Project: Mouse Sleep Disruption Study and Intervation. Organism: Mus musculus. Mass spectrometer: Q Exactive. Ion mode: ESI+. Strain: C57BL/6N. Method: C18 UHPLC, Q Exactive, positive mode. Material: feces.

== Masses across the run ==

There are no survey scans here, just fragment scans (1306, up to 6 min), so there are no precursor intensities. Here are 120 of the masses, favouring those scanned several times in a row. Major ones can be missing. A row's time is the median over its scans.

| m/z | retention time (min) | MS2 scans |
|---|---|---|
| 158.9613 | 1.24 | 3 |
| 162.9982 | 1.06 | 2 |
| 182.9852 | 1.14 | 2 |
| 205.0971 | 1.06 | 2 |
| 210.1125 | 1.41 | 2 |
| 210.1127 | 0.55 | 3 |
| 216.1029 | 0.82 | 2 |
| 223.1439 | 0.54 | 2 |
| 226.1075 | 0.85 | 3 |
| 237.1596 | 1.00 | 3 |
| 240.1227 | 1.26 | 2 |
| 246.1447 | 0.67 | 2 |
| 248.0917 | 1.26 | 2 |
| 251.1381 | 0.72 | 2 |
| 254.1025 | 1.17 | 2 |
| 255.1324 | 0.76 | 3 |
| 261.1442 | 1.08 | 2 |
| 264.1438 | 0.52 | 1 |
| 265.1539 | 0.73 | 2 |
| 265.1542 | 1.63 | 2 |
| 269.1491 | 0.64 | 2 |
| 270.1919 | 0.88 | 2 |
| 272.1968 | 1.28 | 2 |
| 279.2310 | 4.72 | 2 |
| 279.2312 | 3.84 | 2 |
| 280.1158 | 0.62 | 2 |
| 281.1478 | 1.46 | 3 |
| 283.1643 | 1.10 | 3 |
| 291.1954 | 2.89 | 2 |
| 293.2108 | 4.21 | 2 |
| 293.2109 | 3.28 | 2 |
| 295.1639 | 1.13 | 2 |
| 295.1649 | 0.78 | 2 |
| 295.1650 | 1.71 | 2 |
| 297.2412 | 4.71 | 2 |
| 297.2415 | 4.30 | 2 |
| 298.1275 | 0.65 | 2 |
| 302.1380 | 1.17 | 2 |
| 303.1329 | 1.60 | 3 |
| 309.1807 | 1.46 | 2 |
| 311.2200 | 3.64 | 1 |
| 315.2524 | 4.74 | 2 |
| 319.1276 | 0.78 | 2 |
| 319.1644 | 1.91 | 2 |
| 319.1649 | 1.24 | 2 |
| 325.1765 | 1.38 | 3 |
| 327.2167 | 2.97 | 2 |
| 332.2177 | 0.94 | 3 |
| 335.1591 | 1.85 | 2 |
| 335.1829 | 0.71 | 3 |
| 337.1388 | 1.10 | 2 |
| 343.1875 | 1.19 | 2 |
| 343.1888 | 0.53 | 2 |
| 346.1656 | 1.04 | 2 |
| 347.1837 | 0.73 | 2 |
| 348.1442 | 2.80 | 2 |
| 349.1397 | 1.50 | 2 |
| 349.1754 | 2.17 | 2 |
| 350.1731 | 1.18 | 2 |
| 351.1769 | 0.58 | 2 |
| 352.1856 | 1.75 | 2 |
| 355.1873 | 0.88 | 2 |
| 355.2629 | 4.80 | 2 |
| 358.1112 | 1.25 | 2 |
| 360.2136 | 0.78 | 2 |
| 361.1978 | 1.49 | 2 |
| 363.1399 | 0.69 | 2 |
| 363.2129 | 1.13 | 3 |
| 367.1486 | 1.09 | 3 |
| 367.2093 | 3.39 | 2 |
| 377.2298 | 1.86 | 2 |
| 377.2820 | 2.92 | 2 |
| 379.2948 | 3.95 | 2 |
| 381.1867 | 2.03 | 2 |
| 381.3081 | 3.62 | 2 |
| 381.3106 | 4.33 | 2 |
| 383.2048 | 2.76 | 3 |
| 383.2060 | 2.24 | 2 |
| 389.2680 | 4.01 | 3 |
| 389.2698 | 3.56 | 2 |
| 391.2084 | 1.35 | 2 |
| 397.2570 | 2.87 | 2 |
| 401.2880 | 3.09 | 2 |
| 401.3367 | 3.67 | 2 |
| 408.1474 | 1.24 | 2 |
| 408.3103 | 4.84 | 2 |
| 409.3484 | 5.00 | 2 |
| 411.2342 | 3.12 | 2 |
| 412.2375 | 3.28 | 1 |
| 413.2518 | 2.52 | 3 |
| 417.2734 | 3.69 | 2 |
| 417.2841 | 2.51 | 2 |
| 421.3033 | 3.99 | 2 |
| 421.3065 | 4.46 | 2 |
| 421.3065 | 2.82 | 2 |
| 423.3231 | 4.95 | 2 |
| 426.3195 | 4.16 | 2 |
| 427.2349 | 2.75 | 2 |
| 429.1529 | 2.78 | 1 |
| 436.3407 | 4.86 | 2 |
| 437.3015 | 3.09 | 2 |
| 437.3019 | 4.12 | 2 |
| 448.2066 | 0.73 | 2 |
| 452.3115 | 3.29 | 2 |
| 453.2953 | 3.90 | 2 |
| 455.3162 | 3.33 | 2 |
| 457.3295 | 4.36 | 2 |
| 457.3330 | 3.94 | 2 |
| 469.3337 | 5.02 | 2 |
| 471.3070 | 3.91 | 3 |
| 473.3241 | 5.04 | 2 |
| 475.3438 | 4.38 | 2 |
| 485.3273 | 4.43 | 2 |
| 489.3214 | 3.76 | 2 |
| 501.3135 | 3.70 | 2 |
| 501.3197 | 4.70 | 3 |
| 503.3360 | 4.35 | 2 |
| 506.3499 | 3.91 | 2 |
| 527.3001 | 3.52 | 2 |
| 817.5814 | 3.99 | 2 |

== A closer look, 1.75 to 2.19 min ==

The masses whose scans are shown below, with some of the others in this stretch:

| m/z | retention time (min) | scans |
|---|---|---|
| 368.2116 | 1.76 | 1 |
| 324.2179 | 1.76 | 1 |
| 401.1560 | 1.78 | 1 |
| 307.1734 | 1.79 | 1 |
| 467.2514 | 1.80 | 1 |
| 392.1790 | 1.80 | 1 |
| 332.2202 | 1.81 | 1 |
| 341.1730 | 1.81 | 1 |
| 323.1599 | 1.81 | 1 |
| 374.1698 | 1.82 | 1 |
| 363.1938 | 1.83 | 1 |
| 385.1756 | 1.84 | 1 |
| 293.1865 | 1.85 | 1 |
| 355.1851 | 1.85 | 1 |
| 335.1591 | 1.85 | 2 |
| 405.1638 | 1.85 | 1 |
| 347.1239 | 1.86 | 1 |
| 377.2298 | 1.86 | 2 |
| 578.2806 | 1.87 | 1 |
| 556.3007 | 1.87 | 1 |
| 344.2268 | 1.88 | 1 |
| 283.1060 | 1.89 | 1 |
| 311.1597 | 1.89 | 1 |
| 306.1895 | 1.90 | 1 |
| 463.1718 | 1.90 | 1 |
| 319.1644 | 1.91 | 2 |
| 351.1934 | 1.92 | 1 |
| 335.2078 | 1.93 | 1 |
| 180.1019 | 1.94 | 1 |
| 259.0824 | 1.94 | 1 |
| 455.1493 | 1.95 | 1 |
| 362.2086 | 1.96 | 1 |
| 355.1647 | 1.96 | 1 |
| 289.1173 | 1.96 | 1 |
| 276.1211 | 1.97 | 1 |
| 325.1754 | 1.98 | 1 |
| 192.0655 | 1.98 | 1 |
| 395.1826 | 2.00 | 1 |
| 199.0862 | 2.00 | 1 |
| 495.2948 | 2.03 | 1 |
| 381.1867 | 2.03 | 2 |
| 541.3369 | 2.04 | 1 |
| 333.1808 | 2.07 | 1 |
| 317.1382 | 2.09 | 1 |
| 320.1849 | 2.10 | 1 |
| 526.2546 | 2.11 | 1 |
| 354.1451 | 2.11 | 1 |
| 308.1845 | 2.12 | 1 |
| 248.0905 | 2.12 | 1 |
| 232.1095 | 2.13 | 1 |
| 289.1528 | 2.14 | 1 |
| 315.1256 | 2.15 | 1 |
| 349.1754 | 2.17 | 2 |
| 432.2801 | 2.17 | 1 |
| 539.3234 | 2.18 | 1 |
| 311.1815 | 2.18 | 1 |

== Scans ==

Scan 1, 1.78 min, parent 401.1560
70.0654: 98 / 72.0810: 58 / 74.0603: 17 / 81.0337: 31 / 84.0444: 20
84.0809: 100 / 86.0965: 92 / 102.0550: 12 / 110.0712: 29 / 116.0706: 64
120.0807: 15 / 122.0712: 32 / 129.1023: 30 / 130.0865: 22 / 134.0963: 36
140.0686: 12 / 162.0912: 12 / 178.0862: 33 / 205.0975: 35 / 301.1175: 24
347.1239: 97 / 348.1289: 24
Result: Neutral losses: 3 H2O to 347.1239. By mass alone: 134.0963 C9H12N+, 120.0807 C8H10N+, 116.0706 C5H10NO2+, 102.0550 C4H8NO2+, 86.0965 C5H12N+, 84.0809 C5H10N+, 84.0444 C4H6NO+, 81.0337 C5H5O+, 74.0603 C3H8NO+, 72.0810 C4H10N+, 70.0654 C4H8N+. Tentative formulas, best first: C17H25N2O9+, score 0.32. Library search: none.

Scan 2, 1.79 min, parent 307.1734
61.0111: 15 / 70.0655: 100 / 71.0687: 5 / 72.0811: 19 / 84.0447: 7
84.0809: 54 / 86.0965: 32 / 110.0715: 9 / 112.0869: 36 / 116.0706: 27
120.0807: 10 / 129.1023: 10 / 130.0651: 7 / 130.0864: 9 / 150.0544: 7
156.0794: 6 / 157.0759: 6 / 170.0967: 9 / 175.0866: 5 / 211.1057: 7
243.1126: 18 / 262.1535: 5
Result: Ion formula probably C15H23N4O3+. Confidence 0.53.
Peak formulas, by exact mass:
- 70.0655 C4H8N+
- 72.0811 C4H10N+
- 84.0447 C4H6NO+
- 84.0809 C5H10N+
- 86.0965 C5H12N+
- 110.0715 C5H8N3+ loss of C10H15NO3
- 112.0869 C5H10N3+ loss of C10H13NO3
- 116.0706 C5H10NO2+ loss of C10H13N3O
- 120.0807 C8H10N+ loss of C7H13N3O3
- 129.1023 C6H13N2O+ loss of C9H10N2O2
- 130.0651 C9H8N+ loss of C6H15N3O3
- 150.0544 C8H8NO2+ loss of C7H15N3O
- 157.0759 C10H9N2+ loss of C5H14N2O3
- 170.0967 C12H12N+ loss of C3H11N3O3
- 175.0866 C10H11N2O+ loss of C5H12N2O2
- 243.1126 C14H15N2O2+
- 262.1535 C14H20N3O2+ loss of CH3NO

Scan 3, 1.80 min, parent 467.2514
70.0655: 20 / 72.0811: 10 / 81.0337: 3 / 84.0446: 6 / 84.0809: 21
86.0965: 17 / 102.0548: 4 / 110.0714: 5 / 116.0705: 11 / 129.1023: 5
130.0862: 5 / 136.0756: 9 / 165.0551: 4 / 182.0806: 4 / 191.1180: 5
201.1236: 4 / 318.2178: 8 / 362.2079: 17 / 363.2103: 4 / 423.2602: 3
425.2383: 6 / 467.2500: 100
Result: Ion formula probably C22H35N4O7+. Confidence 0.72.
Peak formulas, by exact mass:
- 70.0655 C4H8N+
- 72.0811 C4H10N+
- 81.0337 C5H5O+
- 84.0446 C4H6NO+
- 84.0809 C5H10N+
- 86.0965 C5H12N+
- 102.0548 C4H8NO2+
- 110.0714 C5H8N3+
- 116.0705 C5H10NO2+
- 129.1023 C6H13N2O+
- 136.0756 C8H10NO+
- 165.0551 C9H9O3+
- 182.0806 C9H12NO3+
- 191.1180 C11H15N2O+
- 201.1236 C9H17N2O3+
- 318.2178 C18H28N3O2+ loss of C4H7NO5
- 362.2079 C19H28N3O4+ loss of C3H7NO3
- 423.2602 C21H35N4O5+ loss of CO2
- 425.2383 C20H33N4O6+ loss of C2H2O
- 467.2500 C22H35N4O7+ (precursor)

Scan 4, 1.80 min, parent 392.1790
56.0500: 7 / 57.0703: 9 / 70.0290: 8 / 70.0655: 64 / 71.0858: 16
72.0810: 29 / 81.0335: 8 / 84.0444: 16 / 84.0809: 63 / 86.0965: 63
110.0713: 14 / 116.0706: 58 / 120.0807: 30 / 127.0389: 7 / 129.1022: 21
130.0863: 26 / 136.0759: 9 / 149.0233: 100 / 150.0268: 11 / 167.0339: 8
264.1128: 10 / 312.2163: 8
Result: Tentatively Phe-Glu-Pro, NC(Cc1ccccc1)C(=O)NC(CCC(=O)O)C(=O)N1CCCC1C(=O)O or a related isomer (C19H25N3O6, [M+H]+). Confidence 0.51. Likely class: Carboxylic acids and derivatives.
Peak formulas, by exact mass:
- 56.0500 C3H6N+
- 57.0703 C4H9+
- 70.0290 C3H4NO+
- 70.0655 C4H8N+
- 71.0858 C5H11+
- 72.0810 C4H10N+
- 81.0335 C5H5O+
- 84.0444 C4H6NO+
- 84.0809 C5H10N+
- 86.0965 C5H12N+
- 110.0713 C5H8N3+
- 116.0706 C5H10NO2+
- 120.0807 C8H10N+
- 127.0389 C6H7O3+
- 129.1022 C6H13N2O+
- 136.0759 C8H10NO+
- 149.0233 C8H5O3+
- 167.0339 C8H7O4+
- 264.1128 C16H14N3O+
Possible structures for C19H25N3O6 [M+H]+ (probability):
- Phe-Glu-Pro, NC(Cc1ccccc1)C(=O)NC(CCC(=O)O)C(=O)N1CCCC1C(=O)O, p=0.18
- Glu-Phe-Pro, NC(CCC(=O)O)C(=O)NC(Cc1ccccc1)C(=O)N1CCCC1C(=O)O, p=0.03
- something else, p=0.79

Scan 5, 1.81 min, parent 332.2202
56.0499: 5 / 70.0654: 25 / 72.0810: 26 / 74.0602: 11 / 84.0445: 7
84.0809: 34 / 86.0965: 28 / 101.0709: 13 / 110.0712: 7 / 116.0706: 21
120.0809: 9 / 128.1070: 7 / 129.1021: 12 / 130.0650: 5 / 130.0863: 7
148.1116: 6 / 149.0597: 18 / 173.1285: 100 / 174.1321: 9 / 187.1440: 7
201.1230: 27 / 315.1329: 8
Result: Likely formula C15H29N3O5 ([M+H]+, ion C15H30N3O5+). Confidence 0.94. Likely class: Carboxylic acids and derivatives.
Peak formulas, by exact mass:
- 56.0499 C3H6N+
- 70.0654 C4H8N+
- 72.0810 C4H10N+
- 74.0602 C3H8NO+
- 84.0445 C4H6NO+
- 84.0809 C5H10N+
- 86.0965 C5H12N+
- 101.0709 C4H9N2O+
- 110.0712 C5H8N3+
- 116.0706 C5H10NO2+
- 120.0809 C8H10N+
- 128.1070 C7H14NO+
- 129.1021 C6H13N2O+
- 130.0650 C9H8N+
- 148.1116 C10H14N+
- 149.0597 C9H9O2+
- 173.1285 C8H17N2O2+ loss of C7H13NO3
- 187.1440 C9H19N2O2+ loss of C6H11NO3
- 201.1230 C9H17N2O3+ loss of C6H13NO2
Possible structures for C15H29N3O5 [M+H]+ (probability):
- Ser-Ile-Ile, CCC(C)C(NC(=O)C(NC(=O)C(N)CO)C(C)CC)C(=O)O, p=0.06
- Ser-Leu-Leu, CC(C)CC(NC(=O)C(CC(C)C)NC(=O)C(N)CO)C(=O)O, p=0.05
- Ser-Leu-Ile, CCC(C)C(NC(=O)C(CC(C)C)NC(=O)C(N)CO)C(=O)O, p=0.04
- something else, p=0.85

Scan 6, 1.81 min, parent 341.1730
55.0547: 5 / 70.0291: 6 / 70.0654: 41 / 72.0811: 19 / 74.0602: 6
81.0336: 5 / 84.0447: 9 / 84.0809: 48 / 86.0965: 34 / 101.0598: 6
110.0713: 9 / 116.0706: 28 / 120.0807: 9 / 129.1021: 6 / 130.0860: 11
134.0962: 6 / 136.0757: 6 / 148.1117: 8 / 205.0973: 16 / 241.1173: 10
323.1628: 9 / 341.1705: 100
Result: Likely formula C16H24N2O6 ([M+H]+, ion C16H25N2O6+). Confidence 0.72.
Peak formulas, by exact mass:
- 55.0547 C4H7+
- 70.0291 C3H4NO+
- 70.0654 C4H8N+
- 72.0811 C4H10N+
- 74.0602 C3H8NO+
- 81.0336 C5H5O+
- 84.0447 C4H6NO+
- 84.0809 C5H10N+
- 86.0965 C5H12N+
- 101.0598 C5H9O2+
- 116.0706 C5H10NO2+
- 120.0807 C8H10N+
- 129.1021 C6H13N2O+
- 134.0962 C9H12N+
- 136.0757 C8H10NO+
- 148.1117 C10H14N+ loss of C6H11NO6
- 205.0973 C11H13N2O2+ loss of C5H12O4
- 241.1173 C11H17N2O4+ loss of C5H8O2
- 341.1705 C16H25N2O6+ (precursor)
Possible structures for C16H24N2O6 [M+H]+ (probability):
- Miridesap, O=C(O)C1CCCN1C(=O)CCCCC(=O)N1CCCC1C(=O)O, p=0.11
- something else, p=0.89

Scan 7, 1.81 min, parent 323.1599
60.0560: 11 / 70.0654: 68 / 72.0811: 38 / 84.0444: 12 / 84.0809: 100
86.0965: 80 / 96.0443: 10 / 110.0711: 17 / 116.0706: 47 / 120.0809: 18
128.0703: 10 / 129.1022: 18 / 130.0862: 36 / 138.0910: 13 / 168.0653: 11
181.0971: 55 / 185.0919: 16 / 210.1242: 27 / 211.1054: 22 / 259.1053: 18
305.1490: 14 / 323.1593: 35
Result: Comes out with scan 6, and the two masses fit one molecule, C16H24N2O6, as [M+H]+ there and [M+H-H2O]+ here. Going by this scan only: Neutral losses: H2O to 305.1490, C8H13NO5 to 120.0809. Tentative formulas, best first: C16H23N2O5+, score 0.86. The first would be C16H22N2O5 as [M+H]+. Under C16H23N2O5+: peaks explained: 305.1490 C16H21N2O4+, 185.0919 C8H13N2O3+, 181.0971 C9H13N2O2+, 168.0653 C8H10NO3+, 138.0910 C8H12NO+, 129.1022 C6H13N2O+, 128.0703 C6H10NO2+, 120.0809 C8H10N+, 116.0706 C5H10NO2+, 96.0443 C5H6NO+, 86.0965 C5H12N+, 84.0809 C5H10N+, 84.0444 C4H6NO+, 72.0811 C4H10N+, 70.0654 C4H8N+. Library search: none.

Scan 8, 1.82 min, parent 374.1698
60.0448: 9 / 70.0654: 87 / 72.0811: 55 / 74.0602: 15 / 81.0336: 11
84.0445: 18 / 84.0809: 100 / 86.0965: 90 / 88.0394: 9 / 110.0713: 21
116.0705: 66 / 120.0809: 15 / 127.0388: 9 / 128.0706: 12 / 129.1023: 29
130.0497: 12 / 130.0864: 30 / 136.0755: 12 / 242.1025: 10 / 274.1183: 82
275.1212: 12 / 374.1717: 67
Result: Appears at about the same time as scan 4, and the two masses fit one molecule, C19H25N3O6, as [M+H]+ there and [M+H-H2O]+ here. Without that clue: By mass alone: 130.0497 C5H8NO3+, 120.0809 C8H10N+, 116.0705 C5H10NO2+, 88.0394 C3H6NO2+, 86.0965 C5H12N+, 84.0809 C5H10N+, 84.0445 C4H6NO+, 74.0602 C3H8NO+, 72.0811 C4H10N+, 70.0654 C4H8N+, 60.0448 C2H6NO+. Tentative formulas, best first: C19H24N3O5+, score 0.43. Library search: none.

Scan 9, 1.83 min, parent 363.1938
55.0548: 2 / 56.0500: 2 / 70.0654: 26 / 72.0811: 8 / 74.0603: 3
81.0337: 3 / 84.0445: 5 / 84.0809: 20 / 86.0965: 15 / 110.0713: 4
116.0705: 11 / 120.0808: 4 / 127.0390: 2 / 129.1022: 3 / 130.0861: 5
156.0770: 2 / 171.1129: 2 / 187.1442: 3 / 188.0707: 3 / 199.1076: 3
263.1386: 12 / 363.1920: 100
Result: By mass alone: 120.0808 C8H10N+, 116.0705 C5H10NO2+, 86.0965 C5H12N+, 84.0809 C5H10N+, 84.0445 C4H6NO+, 81.0337 C5H5O+, 74.0603 C3H8NO+, 72.0811 C4H10N+, 70.0654 C4H8N+, 56.0500 C3H6N+, 55.0548 C4H7+. Tentative formulas, best first: C16H31N2O5S+, score 0.15. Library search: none.

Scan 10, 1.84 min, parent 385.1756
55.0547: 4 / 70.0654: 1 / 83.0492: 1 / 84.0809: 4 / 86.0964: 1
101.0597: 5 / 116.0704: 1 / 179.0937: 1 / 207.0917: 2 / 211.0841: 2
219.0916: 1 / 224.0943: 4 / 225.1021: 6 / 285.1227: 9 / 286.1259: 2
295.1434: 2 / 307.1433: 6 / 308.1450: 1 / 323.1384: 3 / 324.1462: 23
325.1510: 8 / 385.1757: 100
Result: By mass alone: 116.0704 C5H10NO2+, 86.0964 C5H12N+, 84.0809 C5H10N+, 70.0654 C4H8N+, 55.0547 C4H7+. Formula: undetermined. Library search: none.

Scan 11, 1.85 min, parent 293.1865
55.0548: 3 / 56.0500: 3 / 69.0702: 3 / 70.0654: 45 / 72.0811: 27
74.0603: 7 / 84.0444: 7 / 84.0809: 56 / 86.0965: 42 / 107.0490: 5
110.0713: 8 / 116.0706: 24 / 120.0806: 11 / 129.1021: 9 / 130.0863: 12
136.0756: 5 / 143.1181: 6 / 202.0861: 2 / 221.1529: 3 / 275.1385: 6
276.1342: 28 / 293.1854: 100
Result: Ion formula probably C16H25N2O3+. Confidence 0.66.
Peak formulas, by exact mass:
- 55.0548 C4H7+
- 56.0500 C3H6N+
- 69.0702 C5H9+
- 70.0654 C4H8N+
- 72.0811 C4H10N+
- 74.0603 C3H8NO+
- 84.0444 C4H6NO+
- 84.0809 C5H10N+
- 86.0965 C5H12N+
- 107.0490 C7H7O+ loss of C9H18N2O2
- 116.0706 C5H10NO2+ loss of C11H15NO
- 120.0806 C8H10N+ loss of C8H15NO3
- 129.1021 C6H13N2O+ loss of C10H12O2
- 136.0756 C8H10NO+ loss of C8H15NO2
- 143.1181 C7H15N2O+ loss of C9H10O2
- 221.1529 C14H21O2+ loss of C2H4N2O
- 293.1854 C16H25N2O3+ (precursor)

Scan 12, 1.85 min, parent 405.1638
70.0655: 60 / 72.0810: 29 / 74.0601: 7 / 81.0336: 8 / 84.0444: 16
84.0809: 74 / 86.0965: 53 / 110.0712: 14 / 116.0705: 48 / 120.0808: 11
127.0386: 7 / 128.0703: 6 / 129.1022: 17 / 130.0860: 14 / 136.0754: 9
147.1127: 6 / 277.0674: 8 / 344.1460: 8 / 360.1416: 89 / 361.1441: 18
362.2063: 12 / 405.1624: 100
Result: Ion formula probably C18H26N2NaO7+. Another ion of the same compound would help confirm this. Confidence 0.52.
Peak formulas, by exact mass:
- 70.0655 C4H8N+
- 72.0810 C4H10N+
- 74.0601 C3H8NO+
- 81.0336 C5H5O+
- 84.0444 C4H6NO+
- 84.0809 C5H10N+
- 86.0965 C5H12N+
- 116.0705 C5H10NO2+
- 120.0808 C8H10N+
- 127.0386 C6H7O3+
- 128.0703 C6H10NO2+
- 129.1022 C6H13N2O+
- 136.0754 C8H10NO+
- 147.1127 C6H15N2O2+
- 277.0674 C12H14NaO6+ loss of C6H12N2O
- 344.1460 C17H23NNaO5+ loss of CH3NO2
- 360.1416 C17H23NNaO6+ loss of CH3NO
- 405.1624 C18H26N2NaO7+ (precursor)

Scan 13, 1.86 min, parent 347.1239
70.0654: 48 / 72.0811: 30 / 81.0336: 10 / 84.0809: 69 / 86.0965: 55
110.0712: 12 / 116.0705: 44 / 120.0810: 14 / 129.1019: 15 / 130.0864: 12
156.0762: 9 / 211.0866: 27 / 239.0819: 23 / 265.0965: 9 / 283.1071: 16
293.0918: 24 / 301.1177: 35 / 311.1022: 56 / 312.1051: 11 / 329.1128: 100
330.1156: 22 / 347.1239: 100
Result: Neutral losses: H2O to 329.1128, 2 H2O to 311.1022, CH2O2 to 301.1177, 3 H2O to 293.0918. Tentative formulas, best first: C17H19N2O6+, score 0.89. The first would be C17H18N2O6 as [M+H]+. Under C17H19N2O6+: fragment formulas: 329.1128 C17H17N2O5+, 311.1022 C17H15N2O4+, 301.1177 C16H17N2O4+, 293.0918 C17H13N2O3+, 283.1071 C16H15N2O3+, 265.0965 C16H13N2O2+, 239.0819 C14H11N2O2+, 211.0866 C13H11N2O+, 129.1019 C6H13N2O+, 120.0810 C8H10N+, 116.0705 C5H10NO2+, 86.0965 C5H12N+, 84.0809 C5H10N+, 81.0336 C5H5O+, 72.0811 C4H10N+, 70.0654 C4H8N+. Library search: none.

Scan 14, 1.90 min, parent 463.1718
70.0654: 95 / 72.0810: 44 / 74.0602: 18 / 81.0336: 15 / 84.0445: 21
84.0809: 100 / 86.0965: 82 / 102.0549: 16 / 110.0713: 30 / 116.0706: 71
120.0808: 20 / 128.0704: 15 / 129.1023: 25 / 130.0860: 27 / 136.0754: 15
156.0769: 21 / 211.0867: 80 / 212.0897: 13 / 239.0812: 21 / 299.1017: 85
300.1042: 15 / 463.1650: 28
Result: Reads as metal adduct ion. Confidence 0.65.

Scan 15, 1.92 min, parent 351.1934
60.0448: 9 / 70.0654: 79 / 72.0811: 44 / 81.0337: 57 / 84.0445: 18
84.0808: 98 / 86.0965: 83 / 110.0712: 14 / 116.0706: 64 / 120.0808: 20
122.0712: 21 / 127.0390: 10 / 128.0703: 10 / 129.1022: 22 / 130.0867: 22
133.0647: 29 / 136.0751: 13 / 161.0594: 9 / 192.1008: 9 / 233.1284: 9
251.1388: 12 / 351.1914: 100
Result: Ion formula probably C18H27N2O5+. Confidence 0.54.
Peak formulas, by exact mass:
- 60.0448 C2H6NO+
- 70.0654 C4H8N+
- 72.0811 C4H10N+
- 81.0337 C5H5O+
- 84.0445 C4H6NO+
- 84.0808 C5H10N+
- 86.0965 C5H12N+
- 116.0706 C5H10NO2+
- 120.0808 C8H10N+
- 127.0390 C6H7O3+
- 128.0703 C6H10NO2+
- 129.1022 C6H13N2O+
- 133.0647 C9H9O+
- 136.0751 C8H10NO+
- 161.0594 C10H9O2+ loss of C8H18N2O3
- 192.1008 C11H14NO2+ loss of C7H13NO3
- 233.1284 C13H17N2O2+ loss of C5H10O3
- 251.1388 C13H19N2O3+ loss of C5H8O2
- 351.1914 C18H27N2O5+ (precursor)

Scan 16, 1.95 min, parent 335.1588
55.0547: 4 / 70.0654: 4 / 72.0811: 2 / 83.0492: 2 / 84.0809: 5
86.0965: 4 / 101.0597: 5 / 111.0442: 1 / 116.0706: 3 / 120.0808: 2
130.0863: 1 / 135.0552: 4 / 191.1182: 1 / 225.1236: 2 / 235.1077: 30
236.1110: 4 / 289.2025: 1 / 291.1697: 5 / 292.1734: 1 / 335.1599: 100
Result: Ion formula probably C17H23N2O5+. This scan alone may not settle the call. Confidence 0.75.
Peak formulas, by exact mass:
- 55.0547 C4H7+
- 70.0654 C4H8N+
- 72.0811 C4H10N+
- 83.0492 C5H7O+
- 84.0809 C5H10N+
- 86.0965 C5H12N+
- 101.0597 C5H9O2+
- 116.0706 C5H10NO2+
- 120.0808 C8H10N+
- 135.0552 C7H7N2O+
- 191.1182 C11H15N2O+ loss of C6H8O4
- 225.1236 C11H17N2O3+ loss of C6H6O2
- 235.1077 C12H15N2O3+ loss of C5H8O2
- 291.1697 C16H23N2O3+ loss of CO2
- 335.1599 C17H23N2O5+ (precursor)

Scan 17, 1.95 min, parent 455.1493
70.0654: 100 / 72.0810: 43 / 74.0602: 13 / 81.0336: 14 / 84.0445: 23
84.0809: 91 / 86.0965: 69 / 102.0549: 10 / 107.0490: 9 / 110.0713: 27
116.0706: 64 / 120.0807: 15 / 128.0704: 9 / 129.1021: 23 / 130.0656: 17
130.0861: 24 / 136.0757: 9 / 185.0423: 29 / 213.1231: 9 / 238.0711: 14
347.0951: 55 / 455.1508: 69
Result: By mass alone: 130.0656 C9H8N+, 120.0807 C8H10N+, 116.0706 C5H10NO2+, 102.0549 C4H8NO2+, 86.0965 C5H12N+, 84.0809 C5H10N+, 84.0445 C4H6NO+, 74.0602 C3H8NO+, 72.0810 C4H10N+, 70.0654 C4H8N+. Formula: undetermined. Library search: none.

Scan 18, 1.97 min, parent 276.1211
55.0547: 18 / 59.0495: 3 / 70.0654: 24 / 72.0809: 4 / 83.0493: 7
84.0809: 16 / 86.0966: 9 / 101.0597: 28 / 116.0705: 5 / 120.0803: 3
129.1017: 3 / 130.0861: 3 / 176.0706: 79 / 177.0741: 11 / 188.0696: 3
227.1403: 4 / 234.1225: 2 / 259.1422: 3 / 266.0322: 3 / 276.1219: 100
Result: Ion formula probably C15H18NO4+. Confidence 0.70.
Peak formulas, by exact mass:
- 55.0547 C4H7+
- 59.0495 C3H7O+
- 70.0654 C4H8N+
- 72.0809 C4H10N+
- 83.0493 C5H7O+ loss of C10H11NO3
- 84.0809 C5H10N+ loss of C10H8O4
- 86.0966 C5H12N+ loss of C10H6O4
- 101.0597 C5H9O2+ loss of C10H9NO2
- 116.0705 C5H10NO2+ loss of C10H8O2
- 176.0706 C10H10NO2+ loss of C5H8O2
- 188.0696 C11H10NO2+ loss of C4H8O2
- 276.1219 C15H18NO4+ (precursor)

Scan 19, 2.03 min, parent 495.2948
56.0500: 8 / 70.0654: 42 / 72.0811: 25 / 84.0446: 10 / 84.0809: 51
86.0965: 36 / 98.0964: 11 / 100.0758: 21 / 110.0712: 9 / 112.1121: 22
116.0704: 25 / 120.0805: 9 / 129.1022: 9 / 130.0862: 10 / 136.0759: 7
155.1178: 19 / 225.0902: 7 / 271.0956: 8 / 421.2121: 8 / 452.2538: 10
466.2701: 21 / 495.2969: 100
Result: Likely formula C28H38N4O4 ([M+H]+, ion C28H39N4O4+). Confidence 0.79.
Peak formulas, by exact mass:
- 56.0500 C3H6N+
- 70.0654 C4H8N+
- 72.0811 C4H10N+
- 84.0446 C4H6NO+
- 84.0809 C5H10N+
- 86.0965 C5H12N+
- 98.0964 C6H12N+
- 100.0758 C5H10NO+
- 110.0712 C5H8N3+
- 112.1121 C7H14N+
- 116.0704 C5H10NO2+
- 120.0805 C8H10N+
- 129.1022 C6H13N2O+
- 136.0759 C8H10NO+
- 155.1178 C8H15N2O+
- 225.0902 C15H13O2+
- 271.0956 C16H15O4+
- 421.2121 C25H29N2O4+ loss of C3H10N2
- 452.2538 C26H34N3O4+ loss of C2H5N
- 466.2701 C27H36N3O4+ loss of CH3N
- 495.2969 C28H39N4O4+ (precursor)
Possible structures for C28H38N4O4 [M+H]+ (probability):
- O=C1CC2NCCCNCCCCN(CCCN1)C(=O)CCc1ccc(O)c(c1)Oc1ccc2cc1 (in silico), p=0.17
- something else, p=0.83

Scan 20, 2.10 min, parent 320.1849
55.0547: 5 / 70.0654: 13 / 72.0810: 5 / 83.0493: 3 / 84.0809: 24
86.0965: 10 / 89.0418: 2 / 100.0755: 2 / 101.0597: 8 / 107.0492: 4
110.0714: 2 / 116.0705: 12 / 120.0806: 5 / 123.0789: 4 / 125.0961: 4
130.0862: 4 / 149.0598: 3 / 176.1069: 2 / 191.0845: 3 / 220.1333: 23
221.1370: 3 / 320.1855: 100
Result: Likely formula C18H25NO4 ([M+H]+, ion C18H26NO4+). Confidence 0.71.
Peak formulas, by exact mass:
- 55.0547 C4H7+
- 70.0654 C4H8N+
- 72.0810 C4H10N+
- 83.0493 C5H7O+
- 84.0809 C5H10N+
- 86.0965 C5H12N+
- 100.0755 C5H10NO+
- 101.0597 C5H9O2+
- 107.0492 C7H7O+
- 116.0705 C5H10NO2+
- 120.0806 C8H10N+
- 125.0961 C8H13O+ loss of C10H13NO3
- 149.0598 C9H9O2+ loss of C9H17NO2
- 176.1069 C11H14NO+ loss of C7H12O3
- 191.0845 C15H11+
- 220.1333 C13H18NO2+ loss of C5H8O2
- 320.1855 C18H26NO4+ (precursor)

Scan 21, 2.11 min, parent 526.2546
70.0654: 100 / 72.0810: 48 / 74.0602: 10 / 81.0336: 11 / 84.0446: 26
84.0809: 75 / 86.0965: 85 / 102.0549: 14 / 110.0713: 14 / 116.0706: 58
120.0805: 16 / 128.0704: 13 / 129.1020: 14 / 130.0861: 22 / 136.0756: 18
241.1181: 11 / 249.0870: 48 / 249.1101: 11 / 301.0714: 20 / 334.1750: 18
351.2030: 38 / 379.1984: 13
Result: By mass alone: 120.0805 C8H10N+, 116.0706 C5H10NO2+, 102.0549 C4H8NO2+, 86.0965 C5H12N+, 84.0809 C5H10N+, 84.0446 C4H6NO+, 74.0602 C3H8NO+, 72.0810 C4H10N+, 70.0654 C4H8N+. Formula: undetermined. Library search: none.

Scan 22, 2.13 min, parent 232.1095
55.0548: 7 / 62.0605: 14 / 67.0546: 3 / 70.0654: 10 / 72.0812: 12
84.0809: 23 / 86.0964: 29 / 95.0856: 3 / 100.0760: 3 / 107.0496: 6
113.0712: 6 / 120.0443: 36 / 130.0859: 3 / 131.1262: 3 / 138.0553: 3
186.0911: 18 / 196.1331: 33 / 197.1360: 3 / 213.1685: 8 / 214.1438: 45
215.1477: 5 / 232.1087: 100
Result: Neutral losses: HCl to 196.1331. By mass alone: 138.0553 C7H8NO2+, 113.0712 C5H9N2O+, 107.0496 C7H7O+, 100.0760 C5H10NO+, 95.0856 C7H11+, 86.0964 C5H12N+, 84.0809 C5H10N+, 72.0812 C4H10N+, 70.0654 C4H8N+, 67.0546 C5H7+, 62.0605 C2H8NO+, 55.0548 C4H7+. Formula: undetermined. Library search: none.

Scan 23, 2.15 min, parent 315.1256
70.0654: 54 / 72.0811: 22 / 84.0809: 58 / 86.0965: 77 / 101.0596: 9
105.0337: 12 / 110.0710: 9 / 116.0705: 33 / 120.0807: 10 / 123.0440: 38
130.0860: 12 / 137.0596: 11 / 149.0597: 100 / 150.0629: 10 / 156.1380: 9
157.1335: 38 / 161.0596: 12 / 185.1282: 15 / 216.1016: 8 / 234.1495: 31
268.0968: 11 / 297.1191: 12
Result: By mass alone: 120.0807 C8H10N+, 116.0705 C5H10NO2+, 110.0710 C5H8N3+, 86.0965 C5H12N+, 84.0809 C5H10N+, 72.0811 C4H10N+, 70.0654 C4H8N+. Tentative formulas, best first: C17H20N2O2P+, score 0.39. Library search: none.

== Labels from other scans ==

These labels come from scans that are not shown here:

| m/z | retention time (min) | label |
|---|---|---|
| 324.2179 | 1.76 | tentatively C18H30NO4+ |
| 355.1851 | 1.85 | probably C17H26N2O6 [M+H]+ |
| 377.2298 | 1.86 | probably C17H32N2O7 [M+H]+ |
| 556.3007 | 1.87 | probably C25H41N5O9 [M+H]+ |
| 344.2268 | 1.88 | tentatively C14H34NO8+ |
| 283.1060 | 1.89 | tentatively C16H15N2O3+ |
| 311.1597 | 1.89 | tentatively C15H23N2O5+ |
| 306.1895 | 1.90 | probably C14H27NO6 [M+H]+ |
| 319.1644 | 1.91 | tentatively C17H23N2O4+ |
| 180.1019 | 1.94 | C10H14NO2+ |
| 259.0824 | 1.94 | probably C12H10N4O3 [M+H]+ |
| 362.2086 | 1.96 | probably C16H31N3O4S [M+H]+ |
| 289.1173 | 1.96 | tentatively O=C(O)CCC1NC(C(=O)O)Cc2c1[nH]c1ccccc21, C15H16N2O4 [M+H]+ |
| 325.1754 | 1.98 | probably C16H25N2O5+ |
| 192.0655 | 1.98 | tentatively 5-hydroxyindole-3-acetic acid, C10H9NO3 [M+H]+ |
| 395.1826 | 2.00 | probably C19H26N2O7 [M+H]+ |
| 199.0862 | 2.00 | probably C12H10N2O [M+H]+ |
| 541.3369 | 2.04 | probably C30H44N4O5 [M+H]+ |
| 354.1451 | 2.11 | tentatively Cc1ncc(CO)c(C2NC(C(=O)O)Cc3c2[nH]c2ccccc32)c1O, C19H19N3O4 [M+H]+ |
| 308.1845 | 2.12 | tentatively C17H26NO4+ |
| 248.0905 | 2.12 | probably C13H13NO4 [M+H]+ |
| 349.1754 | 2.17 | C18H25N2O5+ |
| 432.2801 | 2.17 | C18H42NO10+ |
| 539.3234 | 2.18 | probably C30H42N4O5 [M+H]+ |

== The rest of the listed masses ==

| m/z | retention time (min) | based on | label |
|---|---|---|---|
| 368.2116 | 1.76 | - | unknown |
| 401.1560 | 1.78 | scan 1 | unknown |
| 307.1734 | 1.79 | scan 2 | tentatively C15H23N4O3+ |
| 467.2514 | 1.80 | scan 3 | tentatively C22H35N4O7+ |
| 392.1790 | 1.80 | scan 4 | tentatively Phe-Glu-Pro or an isomer, C19H25N3O6 [M+H]+ |
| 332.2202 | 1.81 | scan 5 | probably C15H29N3O5 [M+H]+ |
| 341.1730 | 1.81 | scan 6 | probably C16H24N2O6 [M+H]+ |
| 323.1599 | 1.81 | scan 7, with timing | probably [M+H-H2O]+ of the molecule that gives 341.1730 (C16H24N2O6) |
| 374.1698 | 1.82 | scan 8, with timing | probably [M+H-H2O]+ of the molecule that gives 392.1790 (tentatively Phe-Glu-Pro or an isomer) |
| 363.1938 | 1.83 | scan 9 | unknown |
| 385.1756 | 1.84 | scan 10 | unknown |
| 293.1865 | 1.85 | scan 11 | tentatively C16H25N2O3+ |
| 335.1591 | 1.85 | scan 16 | tentatively C17H23N2O5+ |
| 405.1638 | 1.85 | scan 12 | tentatively C18H26N2NaO7+ |
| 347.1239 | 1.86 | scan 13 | unknown |
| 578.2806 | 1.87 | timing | probably [M+Na]+ of the molecule that gives 556.3007 (C25H41N5O9) |
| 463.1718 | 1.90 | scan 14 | probably a metal adduct ion |
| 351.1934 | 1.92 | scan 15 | tentatively C18H27N2O5+ |
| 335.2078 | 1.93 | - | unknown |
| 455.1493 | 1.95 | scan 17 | unknown |
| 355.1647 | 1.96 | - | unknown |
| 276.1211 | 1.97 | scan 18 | tentatively C15H18NO4+ |
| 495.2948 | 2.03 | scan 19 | probably C28H38N4O4 [M+H]+ |
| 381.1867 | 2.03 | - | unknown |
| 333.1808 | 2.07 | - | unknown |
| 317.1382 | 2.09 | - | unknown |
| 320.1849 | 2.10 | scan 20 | probably C18H25NO4 [M+H]+ |
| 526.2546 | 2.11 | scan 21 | unknown |
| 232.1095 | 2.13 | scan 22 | unknown |
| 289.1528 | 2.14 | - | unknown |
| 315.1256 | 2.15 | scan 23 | unknown |
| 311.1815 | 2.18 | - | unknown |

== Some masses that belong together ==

- At 1.80 min, 2 masses probably come from one molecule, tentatively Phe-Glu-Pro or an isomer (C19H25N3O6): 392.1790 [M+H]+ and 374.1698 [M+H-H2O]+.
- At 1.81 min, 2 masses probably come from one molecule, C16H24N2O6: 341.1730 [M+H]+ and 323.1599 [M+H-H2O]+.
- At 1.87 min, 2 masses probably come from one molecule, C25H41N5O9: 556.3007 [M+H]+ and 578.2806 [M+Na]+.